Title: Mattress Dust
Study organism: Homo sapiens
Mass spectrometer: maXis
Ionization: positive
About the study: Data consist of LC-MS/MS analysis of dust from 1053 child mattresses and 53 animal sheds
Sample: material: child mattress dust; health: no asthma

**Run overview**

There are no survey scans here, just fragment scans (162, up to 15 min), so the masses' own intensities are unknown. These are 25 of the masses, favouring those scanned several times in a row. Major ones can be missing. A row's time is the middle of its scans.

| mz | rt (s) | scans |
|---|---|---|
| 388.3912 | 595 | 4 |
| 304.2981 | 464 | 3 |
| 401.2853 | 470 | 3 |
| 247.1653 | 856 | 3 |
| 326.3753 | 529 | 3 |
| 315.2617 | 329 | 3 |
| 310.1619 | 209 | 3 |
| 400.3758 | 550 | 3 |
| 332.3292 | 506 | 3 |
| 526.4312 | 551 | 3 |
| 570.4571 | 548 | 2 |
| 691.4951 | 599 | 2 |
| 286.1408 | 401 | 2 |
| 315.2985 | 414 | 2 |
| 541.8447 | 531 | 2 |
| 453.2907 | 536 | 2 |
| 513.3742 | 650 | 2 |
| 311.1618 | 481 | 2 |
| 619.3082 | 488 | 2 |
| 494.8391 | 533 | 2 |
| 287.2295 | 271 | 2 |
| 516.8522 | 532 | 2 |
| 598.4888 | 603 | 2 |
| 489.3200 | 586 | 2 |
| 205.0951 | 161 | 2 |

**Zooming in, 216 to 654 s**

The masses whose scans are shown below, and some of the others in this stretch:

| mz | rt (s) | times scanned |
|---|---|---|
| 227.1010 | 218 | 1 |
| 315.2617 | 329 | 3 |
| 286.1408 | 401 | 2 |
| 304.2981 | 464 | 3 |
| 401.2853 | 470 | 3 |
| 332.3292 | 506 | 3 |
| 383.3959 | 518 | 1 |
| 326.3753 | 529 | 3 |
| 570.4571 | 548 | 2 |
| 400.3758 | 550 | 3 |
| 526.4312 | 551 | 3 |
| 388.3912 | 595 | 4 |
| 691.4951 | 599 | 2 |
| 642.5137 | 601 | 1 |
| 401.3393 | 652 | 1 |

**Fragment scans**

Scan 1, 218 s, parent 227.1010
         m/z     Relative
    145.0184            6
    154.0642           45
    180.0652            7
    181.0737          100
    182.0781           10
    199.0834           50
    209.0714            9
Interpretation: Candidate ion formulas, none certain: C10H15N2O4+ 0.12. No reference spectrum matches.

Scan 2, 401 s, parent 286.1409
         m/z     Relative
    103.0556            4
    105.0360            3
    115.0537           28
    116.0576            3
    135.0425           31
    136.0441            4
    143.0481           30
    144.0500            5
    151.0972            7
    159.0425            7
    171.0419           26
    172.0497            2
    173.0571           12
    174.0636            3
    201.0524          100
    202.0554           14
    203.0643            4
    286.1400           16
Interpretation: Ion formula probably C17H20NO3+. (p = 0.89). Class: Benzodioxoles. A better scan would help confirm this.
Annotated peaks:
201.0524 = C12H9O3+ (C5H11N lost)
171.0419 = C11H7O2+
159.0425 = C10H7O2+
143.0481 = C10H7O+
135.0425 = C8H7O2+
115.0537 = C9H7+
103.0556 = C8H7+

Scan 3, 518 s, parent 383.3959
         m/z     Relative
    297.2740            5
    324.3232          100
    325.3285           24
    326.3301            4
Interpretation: Tentatively trimethyl-[3-(octadecanoylamino)propyl]azanium, CCCCCCCCCCCCCCCCCC(=O)NCCC[N+](C)(C)C or a related isomer (C24H51N2O, [M]+). (p = 0.51). Class: Fatty Acyls.
Annotated peaks:
324.3232 = C21H42NO+ (C3H9N lost)
Chance of each structure for C24H51N2O [M]+:
0.42 trimethyl-[3-(octadecanoylamino)propyl]azanium, CCCCCCCCCCCCCCCCCC(=O)NCCC[N+](C)(C)C
0.04 trimethyl-[2-[methyl(octadecanoyl)amino]ethyl]azanium, CCCCCCCCCCCCCCCCCC(=O)N(C)CC[N+](C)(C)C
0.54 none of these

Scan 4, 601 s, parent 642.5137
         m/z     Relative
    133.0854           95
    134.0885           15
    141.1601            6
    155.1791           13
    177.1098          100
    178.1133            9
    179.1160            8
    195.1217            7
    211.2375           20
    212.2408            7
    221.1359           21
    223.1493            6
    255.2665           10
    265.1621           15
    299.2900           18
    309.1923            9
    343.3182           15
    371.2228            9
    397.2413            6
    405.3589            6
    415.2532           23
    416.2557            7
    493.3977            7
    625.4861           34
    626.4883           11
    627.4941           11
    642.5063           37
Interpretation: C33H72NO10+; most likely C33H68O10 as [M+NH4]+. No structure assigned. (p = 0.98). Class: Organooxygen compounds.
Annotated peaks:
625.4861 = C33H69O10+ (NH3 lost)
415.2532 = C18H39O10+
405.3589 = C23H49O5+
343.3182 = C21H43O3+
309.1923 = C14H29O7+
265.1621 = C12H25O6+
255.2665 = C17H35O+
223.1493 = C17H19+
221.1359 = C10H21O5+
195.1217 = C8H19O5+
155.1791 = C11H23+
133.0854 = C6H13O3+
Chance of each structure for C33H68O10 [M+NH4]+:
0.45 CCCCCCCCCCCCCCCOCCOCCOCCOCCOCCOCCOCCOCCOCCO
0.55 none of these

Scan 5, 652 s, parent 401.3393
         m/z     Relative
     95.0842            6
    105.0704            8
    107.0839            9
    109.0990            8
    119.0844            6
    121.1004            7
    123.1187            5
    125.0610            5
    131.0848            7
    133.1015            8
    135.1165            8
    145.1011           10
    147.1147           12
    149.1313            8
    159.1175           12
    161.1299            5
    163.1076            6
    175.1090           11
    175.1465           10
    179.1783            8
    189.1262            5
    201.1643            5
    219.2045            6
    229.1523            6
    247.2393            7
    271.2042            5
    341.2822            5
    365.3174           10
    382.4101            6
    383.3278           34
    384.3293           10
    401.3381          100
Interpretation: C27H45O2+; most likely C27H44O2 as [M+H]+. No structure assigned. (p = 0.79). Class: Steroids and steroid derivatives.
Annotated peaks:
401.3381 = C27H45O2+ precursor
383.3278 = C27H43O+ (H2O lost)
365.3174 = C27H41+ (2 H2O lost)
341.2822 = C24H37O+ (C3H8O lost)
271.2042 = C19H27O+
247.2393 = C18H31+
201.1643 = C15H21+
189.1262 = C13H17O+
179.1783 = C13H23+
175.1465 = C13H19+
159.1175 = C12H15+
149.1313 = C11H17+
145.1011 = C11H13+
135.1165 = C10H15+
133.1015 = C10H13+
131.0848 = C10H11+
125.0610 = C7H9O2+
121.1004 = C9H13+
119.0844 = C9H11+
107.0839 = C8H11+
105.0704 = C8H9+
95.0842 = C7H11+
Chance of each structure for C27H44O2 [M+H]+:
0.46 alfacalcidol, C=C1C(=CC=C2CCCC3(C)C2CCC3C(C)CCCC(C)C)CC(O)CC1O
0.09 CC(C)CCCC(C)C1CCC2C(=CC=C3CC(=O)C(C)C(O)C3)CCCC21C
0.06 C=C1CC(O)C(O)CC1=CC=C1CCCC2(C)C1CCC2C(C)CCCC(C)C
0.05 5alpha-Cholestane-3,6-dione, CC(C)CCCC(C)C1CCC2C3CC(=O)C4CC(=O)CCC4(C)C3CCC12C
0.05 7alpha-Hydroxy-4-cholesten-3-one, CC(C)CCCC(C)C1CCC2C3C(O)C=C4CC(=O)CCC4(C)C3CCC12C
0.29 none of these

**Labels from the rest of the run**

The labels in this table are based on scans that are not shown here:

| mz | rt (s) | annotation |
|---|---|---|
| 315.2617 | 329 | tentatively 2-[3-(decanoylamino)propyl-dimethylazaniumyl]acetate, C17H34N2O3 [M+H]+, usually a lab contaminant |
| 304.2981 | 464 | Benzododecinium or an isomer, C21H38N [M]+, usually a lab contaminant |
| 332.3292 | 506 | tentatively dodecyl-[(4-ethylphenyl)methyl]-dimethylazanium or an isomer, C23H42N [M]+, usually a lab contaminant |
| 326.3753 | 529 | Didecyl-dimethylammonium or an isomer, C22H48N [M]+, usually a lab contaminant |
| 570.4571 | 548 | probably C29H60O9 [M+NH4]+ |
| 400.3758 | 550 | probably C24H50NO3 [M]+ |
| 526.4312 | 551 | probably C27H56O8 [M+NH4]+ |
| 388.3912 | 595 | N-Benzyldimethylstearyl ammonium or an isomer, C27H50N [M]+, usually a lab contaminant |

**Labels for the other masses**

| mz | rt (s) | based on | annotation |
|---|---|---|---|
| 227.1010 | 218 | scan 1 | unassigned |
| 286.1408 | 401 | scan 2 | tentatively C17H20NO3+ |
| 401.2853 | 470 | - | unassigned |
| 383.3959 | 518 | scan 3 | tentatively trimethyl-[3-(octadecanoylamino)propyl]azanium or an isomer, C24H51N2O [M]+ |
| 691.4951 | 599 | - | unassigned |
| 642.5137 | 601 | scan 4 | probably C33H68O10 [M+NH4]+ |
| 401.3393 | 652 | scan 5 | probably C27H44O2 [M+H]+ |